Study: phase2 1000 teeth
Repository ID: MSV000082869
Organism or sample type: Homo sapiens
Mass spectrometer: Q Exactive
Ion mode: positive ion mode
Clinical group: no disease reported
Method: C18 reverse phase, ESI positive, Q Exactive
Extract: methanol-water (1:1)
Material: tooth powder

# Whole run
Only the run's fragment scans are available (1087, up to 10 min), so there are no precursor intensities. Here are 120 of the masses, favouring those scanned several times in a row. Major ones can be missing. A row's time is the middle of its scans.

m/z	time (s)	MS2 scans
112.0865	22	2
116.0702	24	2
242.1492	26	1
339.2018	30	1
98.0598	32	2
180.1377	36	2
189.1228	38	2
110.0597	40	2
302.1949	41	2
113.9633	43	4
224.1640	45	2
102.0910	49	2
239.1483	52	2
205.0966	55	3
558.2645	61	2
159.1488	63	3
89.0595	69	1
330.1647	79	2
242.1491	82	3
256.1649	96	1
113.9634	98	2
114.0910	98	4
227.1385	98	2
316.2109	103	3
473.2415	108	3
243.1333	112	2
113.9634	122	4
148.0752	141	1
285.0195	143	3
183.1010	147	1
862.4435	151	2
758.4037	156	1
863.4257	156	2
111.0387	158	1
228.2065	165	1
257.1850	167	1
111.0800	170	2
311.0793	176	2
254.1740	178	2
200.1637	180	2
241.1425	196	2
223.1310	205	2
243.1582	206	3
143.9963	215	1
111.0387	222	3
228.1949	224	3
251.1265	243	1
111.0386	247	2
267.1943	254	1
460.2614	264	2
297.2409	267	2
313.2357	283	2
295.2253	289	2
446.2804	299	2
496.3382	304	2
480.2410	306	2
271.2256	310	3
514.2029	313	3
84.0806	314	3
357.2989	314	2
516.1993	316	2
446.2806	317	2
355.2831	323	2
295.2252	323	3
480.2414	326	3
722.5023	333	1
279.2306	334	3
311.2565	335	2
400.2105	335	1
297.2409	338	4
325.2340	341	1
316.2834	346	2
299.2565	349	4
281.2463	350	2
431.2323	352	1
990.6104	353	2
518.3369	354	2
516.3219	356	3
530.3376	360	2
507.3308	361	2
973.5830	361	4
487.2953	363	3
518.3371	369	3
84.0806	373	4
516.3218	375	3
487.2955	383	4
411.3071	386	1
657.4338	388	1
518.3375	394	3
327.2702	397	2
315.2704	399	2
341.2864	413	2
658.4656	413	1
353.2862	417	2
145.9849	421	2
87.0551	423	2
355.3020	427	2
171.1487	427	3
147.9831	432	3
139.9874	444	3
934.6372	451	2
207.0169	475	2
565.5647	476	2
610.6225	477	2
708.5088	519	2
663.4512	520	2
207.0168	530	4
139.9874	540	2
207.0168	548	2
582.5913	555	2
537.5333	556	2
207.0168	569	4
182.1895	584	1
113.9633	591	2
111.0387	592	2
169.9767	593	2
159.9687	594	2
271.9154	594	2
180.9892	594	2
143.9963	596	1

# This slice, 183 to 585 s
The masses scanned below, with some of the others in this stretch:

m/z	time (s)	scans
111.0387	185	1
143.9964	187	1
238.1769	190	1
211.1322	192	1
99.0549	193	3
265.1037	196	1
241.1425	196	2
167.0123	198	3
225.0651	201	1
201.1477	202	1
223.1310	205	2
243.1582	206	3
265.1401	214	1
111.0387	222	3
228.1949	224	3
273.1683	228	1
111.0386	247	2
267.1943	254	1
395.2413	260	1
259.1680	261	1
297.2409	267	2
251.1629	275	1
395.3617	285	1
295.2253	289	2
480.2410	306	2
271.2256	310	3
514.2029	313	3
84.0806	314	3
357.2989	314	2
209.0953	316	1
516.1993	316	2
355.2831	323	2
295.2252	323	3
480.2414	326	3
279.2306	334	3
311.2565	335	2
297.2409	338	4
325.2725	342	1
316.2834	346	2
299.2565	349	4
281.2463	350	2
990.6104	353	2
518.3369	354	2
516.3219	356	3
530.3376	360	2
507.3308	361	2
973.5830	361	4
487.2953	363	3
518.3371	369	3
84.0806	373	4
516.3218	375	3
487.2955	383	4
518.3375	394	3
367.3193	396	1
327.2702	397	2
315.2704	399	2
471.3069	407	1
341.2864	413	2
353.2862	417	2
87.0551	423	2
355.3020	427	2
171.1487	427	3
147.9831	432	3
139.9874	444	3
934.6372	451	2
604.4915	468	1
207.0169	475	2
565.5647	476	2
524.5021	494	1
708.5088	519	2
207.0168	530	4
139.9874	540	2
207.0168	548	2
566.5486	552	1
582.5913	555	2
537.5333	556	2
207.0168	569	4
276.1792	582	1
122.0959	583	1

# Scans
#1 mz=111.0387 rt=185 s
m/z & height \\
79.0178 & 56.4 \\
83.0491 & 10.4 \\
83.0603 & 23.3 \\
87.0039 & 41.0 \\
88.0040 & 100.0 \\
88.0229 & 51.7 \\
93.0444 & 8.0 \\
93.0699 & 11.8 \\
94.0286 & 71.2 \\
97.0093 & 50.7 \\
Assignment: Unassigned.

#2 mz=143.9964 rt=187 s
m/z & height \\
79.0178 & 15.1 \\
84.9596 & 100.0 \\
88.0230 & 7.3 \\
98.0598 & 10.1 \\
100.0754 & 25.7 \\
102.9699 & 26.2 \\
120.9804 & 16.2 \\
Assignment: Likely calcium adduct ion: CaC3H6NO3+.

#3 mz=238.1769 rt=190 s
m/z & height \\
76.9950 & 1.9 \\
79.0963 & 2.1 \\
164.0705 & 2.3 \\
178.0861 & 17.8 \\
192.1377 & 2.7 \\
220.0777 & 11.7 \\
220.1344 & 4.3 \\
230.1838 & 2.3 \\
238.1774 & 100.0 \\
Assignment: Ion formula C12H25NNaO2+; adduct and structure open. Another ion of the same compound would help confirm this.

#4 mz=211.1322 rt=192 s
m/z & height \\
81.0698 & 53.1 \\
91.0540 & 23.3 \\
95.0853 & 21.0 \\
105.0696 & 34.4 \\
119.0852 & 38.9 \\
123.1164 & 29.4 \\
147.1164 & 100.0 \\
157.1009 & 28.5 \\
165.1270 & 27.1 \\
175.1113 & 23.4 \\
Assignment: A weak lead: FA 12:2;O2, C12H20O4, [M+H-H2O]+.
Peaks: 175.1113 C12H15O+ (2 H2O lost); 165.1270 C11H17O+ (CH2O2 lost); 157.1009 C12H13+ (3 H2O lost); 147.1164 C11H15+ (CH2O2 + H2O lost); 123.1164 C9H15+ (C3H4O3 lost); 119.0852 C9H11+ (C3H8O3 lost); 105.0696 C8H9+; 95.0853 C7H11+; 91.0540 C7H7+; 81.0698 C6H9+

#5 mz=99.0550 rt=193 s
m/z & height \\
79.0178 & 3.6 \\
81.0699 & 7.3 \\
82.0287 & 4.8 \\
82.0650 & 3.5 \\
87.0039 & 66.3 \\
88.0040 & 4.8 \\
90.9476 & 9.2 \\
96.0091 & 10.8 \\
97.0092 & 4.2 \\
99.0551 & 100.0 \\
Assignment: Ion formula C4H7N2O+; adduct and structure open. A better scan would help confirm this.

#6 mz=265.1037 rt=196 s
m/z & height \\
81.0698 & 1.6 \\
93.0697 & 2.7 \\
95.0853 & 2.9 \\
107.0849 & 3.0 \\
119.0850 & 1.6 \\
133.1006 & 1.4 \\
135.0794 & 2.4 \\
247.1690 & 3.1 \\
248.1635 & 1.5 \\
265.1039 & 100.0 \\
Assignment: Ion C12H18NaO5+, likely [M+Na]+ of C12H18O5; structure open.
Peaks: 265.1039 C12H18NaO5+ (precursor); 135.0794 C9H11O+; 133.1006 C10H13+; 119.0850 C9H11+; 107.0849 C8H11+; 95.0853 C7H11+; 93.0697 C7H9+; 81.0698 C6H9+

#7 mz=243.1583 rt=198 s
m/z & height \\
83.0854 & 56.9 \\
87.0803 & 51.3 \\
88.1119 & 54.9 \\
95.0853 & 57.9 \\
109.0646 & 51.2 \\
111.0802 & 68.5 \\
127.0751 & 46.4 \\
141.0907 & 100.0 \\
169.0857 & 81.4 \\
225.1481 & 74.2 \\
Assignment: Ion C13H23O4+, likely [M+H]+ of C13H22O4; structure open.
Peaks: 225.1481 C13H21O3+ (H2O lost); 169.0857 C9H13O3+ (C4H10O lost); 141.0907 C8H13O2+; 127.0751 C7H11O2+; 111.0802 C7H11O+; 109.0646 C7H9O+; 95.0853 C7H11+; 87.0803 C5H11O+; 83.0854 C6H11+

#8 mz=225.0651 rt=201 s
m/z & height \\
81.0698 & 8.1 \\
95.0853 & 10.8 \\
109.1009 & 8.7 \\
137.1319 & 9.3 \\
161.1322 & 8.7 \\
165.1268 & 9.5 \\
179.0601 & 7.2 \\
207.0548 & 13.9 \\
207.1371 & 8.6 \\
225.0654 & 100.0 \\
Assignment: Ion formula C13H9N2O2+; adduct and structure open. A better scan would help confirm this.

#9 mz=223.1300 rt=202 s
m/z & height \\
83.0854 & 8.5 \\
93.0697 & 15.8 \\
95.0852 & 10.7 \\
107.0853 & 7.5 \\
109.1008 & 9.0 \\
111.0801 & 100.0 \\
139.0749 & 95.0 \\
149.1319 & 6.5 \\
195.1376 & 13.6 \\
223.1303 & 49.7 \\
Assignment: Low-mass fragments fit 109.1008 C8H13+, 95.0852 C7H11+, 83.0854 C6H11+. Formula candidates: C11H20NaO3+ 0.11.

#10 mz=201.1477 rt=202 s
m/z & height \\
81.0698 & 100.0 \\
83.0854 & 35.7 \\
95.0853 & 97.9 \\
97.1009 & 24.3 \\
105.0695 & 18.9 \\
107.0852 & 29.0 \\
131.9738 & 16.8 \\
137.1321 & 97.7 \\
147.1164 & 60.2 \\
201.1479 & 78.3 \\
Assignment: Ion C11H21O3+, likely [M+H]+ of C11H20O3; structure open.
Ranked candidates for C11H20O3 [M+H]+: 0.24 9-acetyl pelargonic acid, CC(=O)CCCCCCCCC(=O)O; 0.76 something else
Peaks: 201.1479 C11H21O3+ (precursor); 147.1164 C11H15+ (3 H2O lost); 137.1321 C10H17+ (CH2O2 + H2O lost); 107.0852 C8H11+; 105.0695 C8H9+; 97.1009 C7H13+; 95.0853 C7H11+; 83.0854 C6H11+; 81.0698 C6H9+

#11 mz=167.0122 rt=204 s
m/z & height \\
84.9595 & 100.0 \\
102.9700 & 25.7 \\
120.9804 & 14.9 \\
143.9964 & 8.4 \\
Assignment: Likely inorganic or metal-containing ion.

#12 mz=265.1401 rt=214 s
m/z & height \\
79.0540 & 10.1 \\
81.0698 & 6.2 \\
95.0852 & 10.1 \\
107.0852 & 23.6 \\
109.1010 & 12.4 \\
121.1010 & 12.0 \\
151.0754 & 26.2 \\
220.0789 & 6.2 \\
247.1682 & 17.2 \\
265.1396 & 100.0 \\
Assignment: Ion formula C13H22NaO4+; adduct and structure open. Another ion of the same compound would help confirm this.
Peaks: 265.1396 C13H22NaO4+ (precursor); 151.0754 C9H11O2+; 121.1010 C9H13+; 109.1010 C8H13+; 107.0852 C8H11+; 95.0852 C7H11+; 81.0698 C6H9+; 79.0540 C6H7+

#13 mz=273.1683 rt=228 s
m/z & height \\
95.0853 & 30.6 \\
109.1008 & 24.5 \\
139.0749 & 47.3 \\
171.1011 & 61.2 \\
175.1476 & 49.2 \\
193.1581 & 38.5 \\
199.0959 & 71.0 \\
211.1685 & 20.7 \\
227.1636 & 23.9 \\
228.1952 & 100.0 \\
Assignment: Best ion formula, uncertain: C14H25O5+.
Peaks: 227.1636 C13H23O3+ (CH2O2 lost); 211.1685 C13H23O2+ (CH2O3 lost); 199.0959 C10H15O4+ (C4H10O lost); 193.1581 C13H21O+ (CH4O4 lost); 175.1476 C13H19+; 171.1011 C9H15O3+; 139.0749 C8H11O2+; 109.1008 C8H13+; 95.0853 C7H11+

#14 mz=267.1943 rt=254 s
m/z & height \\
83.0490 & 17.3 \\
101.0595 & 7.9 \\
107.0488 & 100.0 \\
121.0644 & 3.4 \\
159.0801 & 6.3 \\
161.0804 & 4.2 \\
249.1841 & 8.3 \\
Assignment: Ion formula C16H27O3+; adduct and structure open.
Peaks: 249.1841 C16H25O2+ (H2O lost); 107.0488 C7H7O+; 101.0595 C5H9O2+; 83.0490 C5H7O+

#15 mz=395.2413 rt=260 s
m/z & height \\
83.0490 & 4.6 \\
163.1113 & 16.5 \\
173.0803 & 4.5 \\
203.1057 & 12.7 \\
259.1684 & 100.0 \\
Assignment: Ion C22H35O6+, likely [M+H]+ of C22H34O6; structure open.
Ranked candidates for C22H34O6 [M+H]+: 0.21 CC(C)(C)c1cc(C=CC(=O)OCC(CO)(CO)CO)cc(C(C)(C)C)c1O (in silico); 0.79 something else
Peaks: 259.1684 C17H23O2+; 203.1057 C13H15O2+; 173.0803 C8H13O4+; 163.1113 C11H15O+; 83.0490 C5H7O+

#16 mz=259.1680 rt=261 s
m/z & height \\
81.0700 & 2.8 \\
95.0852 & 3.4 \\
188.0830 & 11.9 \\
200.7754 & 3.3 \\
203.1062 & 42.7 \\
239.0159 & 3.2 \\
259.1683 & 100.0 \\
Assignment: Ion formula C17H23O2+; adduct and structure open.
Peaks: 259.1683 C17H23O2+ (precursor); 203.1062 C13H15O2+ (C4H8 lost); 188.0830 C12H12O2+•; 95.0852 C7H11+; 81.0700 C6H9+

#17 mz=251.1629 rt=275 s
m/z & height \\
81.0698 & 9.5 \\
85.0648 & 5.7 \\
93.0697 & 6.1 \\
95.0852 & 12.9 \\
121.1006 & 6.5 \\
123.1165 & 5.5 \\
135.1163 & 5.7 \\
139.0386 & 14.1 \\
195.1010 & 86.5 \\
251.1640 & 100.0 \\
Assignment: Ion formula C15H23O3+; adduct and structure open.
Peaks: 251.1640 C15H23O3+ (precursor); 195.1010 C11H15O3+ (C4H8 lost); 139.0386 C7H7O3+; 135.1163 C10H15+; 123.1165 C9H15+; 121.1006 C9H13+; 95.0852 C7H11+; 93.0697 C7H9+; 85.0648 C5H9O+; 81.0698 C6H9+

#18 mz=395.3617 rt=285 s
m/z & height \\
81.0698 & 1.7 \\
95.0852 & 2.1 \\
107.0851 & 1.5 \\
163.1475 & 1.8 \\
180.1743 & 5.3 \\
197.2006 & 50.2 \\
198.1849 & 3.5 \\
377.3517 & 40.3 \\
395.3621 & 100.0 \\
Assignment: Best ion formula, uncertain: C24H47N2O2+.
Peaks: 395.3621 C24H47N2O2+ (precursor); 377.3517 C24H45N2O+ (H2O lost); 198.1849 C12H24NO+; 197.2006 C12H25N2+; 180.1743 C12H22N+; 95.0852 C7H11+

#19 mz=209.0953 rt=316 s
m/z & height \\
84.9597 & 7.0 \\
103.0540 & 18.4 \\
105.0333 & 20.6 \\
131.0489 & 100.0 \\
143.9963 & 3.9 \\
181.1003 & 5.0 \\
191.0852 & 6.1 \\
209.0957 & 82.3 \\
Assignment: Chalcone, O=C(C=Cc1ccccc1)c1ccccc1; C15H12O, [M+H]+. No standard was run.
Ranked candidates for C15H12O [M+H]+: 0.97 Chalcone, O=C(C=Cc1ccccc1)c1ccccc1; 0.03 something else
Peaks: 209.0957 C15H13O+ (precursor); 191.0852 C15H11+ (H2O lost); 181.1003 C14H13+ (CO lost); 131.0489 C9H7O+ (C6H6 lost); 105.0333 C7H5O+ benzoyl; 103.0540 C8H7+ from *C=Cc1ccccc1

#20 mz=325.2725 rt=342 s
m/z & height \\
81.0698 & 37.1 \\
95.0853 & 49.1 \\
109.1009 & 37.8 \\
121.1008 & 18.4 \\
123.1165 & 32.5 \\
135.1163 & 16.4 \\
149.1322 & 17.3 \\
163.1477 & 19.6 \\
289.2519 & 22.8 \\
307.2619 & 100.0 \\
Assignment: Ion formula C20H37O3+; adduct and structure open.
Peaks: 307.2619 C20H35O2+ (H2O lost); 289.2519 C20H33O+ (2 H2O lost); 163.1477 C12H19+; 149.1322 C11H17+; 135.1163 C10H15+; 123.1165 C9H15+; 121.1008 C9H13+; 109.1009 C8H13+; 95.0853 C7H11+; 81.0698 C6H9+

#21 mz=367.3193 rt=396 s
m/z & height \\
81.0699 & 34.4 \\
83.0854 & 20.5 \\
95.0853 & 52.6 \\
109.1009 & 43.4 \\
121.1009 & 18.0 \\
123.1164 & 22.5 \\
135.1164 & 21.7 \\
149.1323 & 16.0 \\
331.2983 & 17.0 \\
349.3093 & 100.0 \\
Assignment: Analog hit: FA 20:2 | [M+H]+ | delta +58.0419 | +C3H6O. Formula C23H42O3, [M+H]+. The formula is firmer than the structure.
Peaks: 349.3093 C23H41O2+ (H2O lost); 331.2983 C23H39O+ (2 H2O lost); 149.1323 C11H17+; 135.1164 C10H15+; 123.1164 C9H15+; 121.1009 C9H13+; 109.1009 C8H13+; 95.0853 C7H11+; 83.0854 C6H11+; 81.0699 C6H9+

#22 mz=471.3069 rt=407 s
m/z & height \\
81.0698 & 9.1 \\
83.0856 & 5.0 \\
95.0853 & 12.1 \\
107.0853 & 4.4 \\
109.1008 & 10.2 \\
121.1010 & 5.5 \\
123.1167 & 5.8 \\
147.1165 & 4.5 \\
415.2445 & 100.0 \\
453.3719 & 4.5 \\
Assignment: Ion C27H44NaO5+, likely [M+Na]+ of C27H44O5; structure open. Another ion of the same compound would help confirm this.
Peaks: 415.2445 C23H36NaO5+ (C4H8 lost); 147.1165 C11H15+; 123.1167 C9H15+; 121.1010 C9H13+; 109.1008 C8H13+; 107.0853 C8H11+; 95.0853 C7H11+; 83.0856 C6H11+; 81.0698 C6H9+

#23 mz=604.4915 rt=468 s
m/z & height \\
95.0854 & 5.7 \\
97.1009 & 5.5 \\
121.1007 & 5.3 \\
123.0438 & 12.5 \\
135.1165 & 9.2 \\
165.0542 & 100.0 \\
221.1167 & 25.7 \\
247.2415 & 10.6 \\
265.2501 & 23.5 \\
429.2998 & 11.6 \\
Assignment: Ion C37H66NO5+, likely [M+NH4]+ of C37H62O5; structure open.
Peaks: 247.2415 C18H31+; 221.1167 C13H17O3+; 165.0542 C9H9O3+; 135.1165 C10H15+; 123.0438 C7H7O2+; 121.1007 C9H13+; 97.1009 C7H13+; 95.0854 C7H11+

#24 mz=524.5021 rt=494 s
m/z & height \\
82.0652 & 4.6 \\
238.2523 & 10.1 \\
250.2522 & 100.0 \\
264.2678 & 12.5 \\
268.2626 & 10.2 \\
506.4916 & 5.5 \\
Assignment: Ion C33H66NO3+, likely [M+H]+ of C33H65NO3; structure open.
Peaks: 506.4916 C33H64NO2+ (H2O lost); 268.2626 C17H34NO+; 264.2678 C18H34N+; 250.2522 C17H32N+; 238.2523 C16H32N+; 82.0652 C5H8N+

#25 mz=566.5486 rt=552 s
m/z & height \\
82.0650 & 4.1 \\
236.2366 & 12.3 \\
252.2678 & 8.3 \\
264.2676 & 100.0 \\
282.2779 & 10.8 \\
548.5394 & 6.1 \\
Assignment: Cer 18:1;O2/18:0, C36H71NO3, [M+H]+; ceramide by its class-specific fragments. Double-bond positions are not determined.
Peaks: 548.5394 C36H70NO2+ (H2O lost); 282.2779 C18H36NO+; 264.2676 C18H34N+; 252.2678 C17H34N+; 236.2366 C16H30N+; 82.0650 C5H8N+

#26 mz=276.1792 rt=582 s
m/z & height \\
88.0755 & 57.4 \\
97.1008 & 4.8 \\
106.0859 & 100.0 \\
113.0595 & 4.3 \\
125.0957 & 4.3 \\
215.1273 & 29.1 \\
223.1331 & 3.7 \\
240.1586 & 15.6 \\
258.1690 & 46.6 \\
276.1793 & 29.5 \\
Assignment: Ion C13H26NO5+, likely [M+H]+ of C13H25NO5; structure open.
Ranked candidates for C13H25NO5 [M+H]+: 0.19 O=C(O)CCCCCCCC(=O)OCCNCCO (in silico); 0.05 O=C(O)CCCCCCCC(=O)N(CCO)CCO (in silico); 0.76 something else
Peaks: 276.1793 C13H26NO5+ (precursor); 258.1690 C13H24NO4+ (H2O lost); 240.1586 C13H22NO3+ (2 H2O lost); 215.1273 C11H19O4+ (C2H7NO lost); 125.0957 C8H13O+; 113.0595 C6H9O2+; 106.0859 C4H12NO2+; 97.1008 C7H13+; 88.0755 C4H10NO+

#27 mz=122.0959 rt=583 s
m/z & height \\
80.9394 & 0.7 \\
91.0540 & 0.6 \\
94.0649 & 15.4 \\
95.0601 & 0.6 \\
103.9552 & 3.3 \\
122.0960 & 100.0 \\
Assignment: Ion C8H12N+, likely [M+H]+ of C8H11N; structure open.
Ranked candidates for C8H11N [M+H]+: 0.41 N-ethylaniline, CCNc1ccccc1; 0.20 2-Ethylaniline, CCc1ccccc1N; 0.10 4-ethylaniline, CCc1ccc(N)cc1; 0.29 something else
Peaks: 122.0960 C8H12N+ (precursor); 94.0649 C6H8N+ (C2H4 lost); 91.0540 C7H7+ (CH5N lost)

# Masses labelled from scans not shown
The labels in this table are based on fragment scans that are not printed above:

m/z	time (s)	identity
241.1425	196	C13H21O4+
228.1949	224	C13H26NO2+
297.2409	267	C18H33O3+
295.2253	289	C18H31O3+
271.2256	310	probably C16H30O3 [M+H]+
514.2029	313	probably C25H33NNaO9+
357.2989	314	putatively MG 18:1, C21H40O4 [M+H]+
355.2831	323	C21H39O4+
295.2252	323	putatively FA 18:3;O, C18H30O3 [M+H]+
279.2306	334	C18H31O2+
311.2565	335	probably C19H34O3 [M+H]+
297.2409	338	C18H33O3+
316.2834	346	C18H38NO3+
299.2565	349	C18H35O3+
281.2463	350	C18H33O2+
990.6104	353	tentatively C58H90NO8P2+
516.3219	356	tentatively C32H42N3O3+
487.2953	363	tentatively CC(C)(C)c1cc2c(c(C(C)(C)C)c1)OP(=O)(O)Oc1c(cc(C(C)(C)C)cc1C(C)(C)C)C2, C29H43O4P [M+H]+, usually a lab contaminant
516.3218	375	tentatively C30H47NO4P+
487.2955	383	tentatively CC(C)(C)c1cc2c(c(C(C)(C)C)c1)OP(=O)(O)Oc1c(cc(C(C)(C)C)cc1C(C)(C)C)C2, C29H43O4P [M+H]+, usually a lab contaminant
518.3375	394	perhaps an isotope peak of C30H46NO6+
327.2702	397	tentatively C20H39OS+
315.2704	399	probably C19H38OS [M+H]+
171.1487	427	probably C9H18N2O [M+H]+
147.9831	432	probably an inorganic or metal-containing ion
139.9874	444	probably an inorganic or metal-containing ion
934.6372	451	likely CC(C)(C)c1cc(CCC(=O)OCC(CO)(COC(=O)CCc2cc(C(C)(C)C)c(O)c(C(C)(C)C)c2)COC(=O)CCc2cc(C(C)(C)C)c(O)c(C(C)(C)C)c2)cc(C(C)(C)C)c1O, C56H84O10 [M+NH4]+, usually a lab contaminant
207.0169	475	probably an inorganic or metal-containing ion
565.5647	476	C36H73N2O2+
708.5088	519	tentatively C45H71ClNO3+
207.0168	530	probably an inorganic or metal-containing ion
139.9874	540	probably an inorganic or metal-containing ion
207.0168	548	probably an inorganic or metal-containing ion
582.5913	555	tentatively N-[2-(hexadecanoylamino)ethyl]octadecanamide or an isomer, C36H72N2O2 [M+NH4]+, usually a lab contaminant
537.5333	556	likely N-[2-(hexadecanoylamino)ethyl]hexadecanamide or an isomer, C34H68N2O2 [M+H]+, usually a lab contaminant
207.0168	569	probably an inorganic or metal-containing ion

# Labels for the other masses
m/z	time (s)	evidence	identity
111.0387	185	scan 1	unlabelled
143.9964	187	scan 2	probably a calcium adduct ion
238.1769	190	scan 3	probably C12H25NNaO2+
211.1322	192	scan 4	tentatively FA 12:2;O2, C12H20O4 [M+H-H2O]+
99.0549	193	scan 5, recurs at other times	probably C4H7N2O+ (perhaps background, or a peak's tail)
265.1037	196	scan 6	probably C12H18O5 [M+Na]+
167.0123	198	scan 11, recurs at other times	probably an inorganic or metal-containing ion (perhaps background, or a peak's tail)
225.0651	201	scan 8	probably C13H9N2O2+
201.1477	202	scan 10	probably C11H20O3 [M+H]+
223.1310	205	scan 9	unlabelled
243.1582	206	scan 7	probably C13H22O4 [M+H]+
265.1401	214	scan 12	probably C13H22NaO4+
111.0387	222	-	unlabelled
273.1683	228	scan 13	tentatively C14H25O5+
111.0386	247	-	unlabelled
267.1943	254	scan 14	C16H27O3+
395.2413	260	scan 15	probably C22H34O6 [M+H]+
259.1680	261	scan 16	C17H23O2+
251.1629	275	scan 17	C15H23O3+
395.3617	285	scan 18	tentatively C24H47N2O2+
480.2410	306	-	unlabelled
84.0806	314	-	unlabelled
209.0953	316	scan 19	Chalcone, C15H12O [M+H]+
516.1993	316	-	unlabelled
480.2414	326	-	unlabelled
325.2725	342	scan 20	C20H37O3+
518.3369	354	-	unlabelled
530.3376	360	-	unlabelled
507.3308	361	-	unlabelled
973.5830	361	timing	probably [2M+H]+ of the molecule that gives 487.2953 (C29H43O4P), usually a lab contaminant
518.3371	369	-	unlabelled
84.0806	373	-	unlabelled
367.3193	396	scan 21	probably C23H42O3 [M+H]+
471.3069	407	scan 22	probably C27H44O5 [M+Na]+
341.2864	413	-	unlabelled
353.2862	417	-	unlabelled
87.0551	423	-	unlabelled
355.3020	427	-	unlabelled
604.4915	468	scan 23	probably C37H62O5 [M+NH4]+
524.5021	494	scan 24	probably C33H65NO3 [M+H]+
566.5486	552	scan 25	Cer 18:1;O2/18:0, C36H71NO3 [M+H]+
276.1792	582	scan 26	probably C13H25NO5 [M+H]+
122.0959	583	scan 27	probably C8H11N [M+H]+

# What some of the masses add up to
- At 363 s, 2 masses probably come from one molecule, tentatively CC(C)(C)c1cc2c(c(C(C)(C)C)c1)OP(=O)(O)Oc1c(cc(C(C)(C)C)cc1C(C)(C)C)C2 (C29H43O4P), usually a lab contaminant: 487.2953 [M+H]+ and 973.5830 [2M+H]+.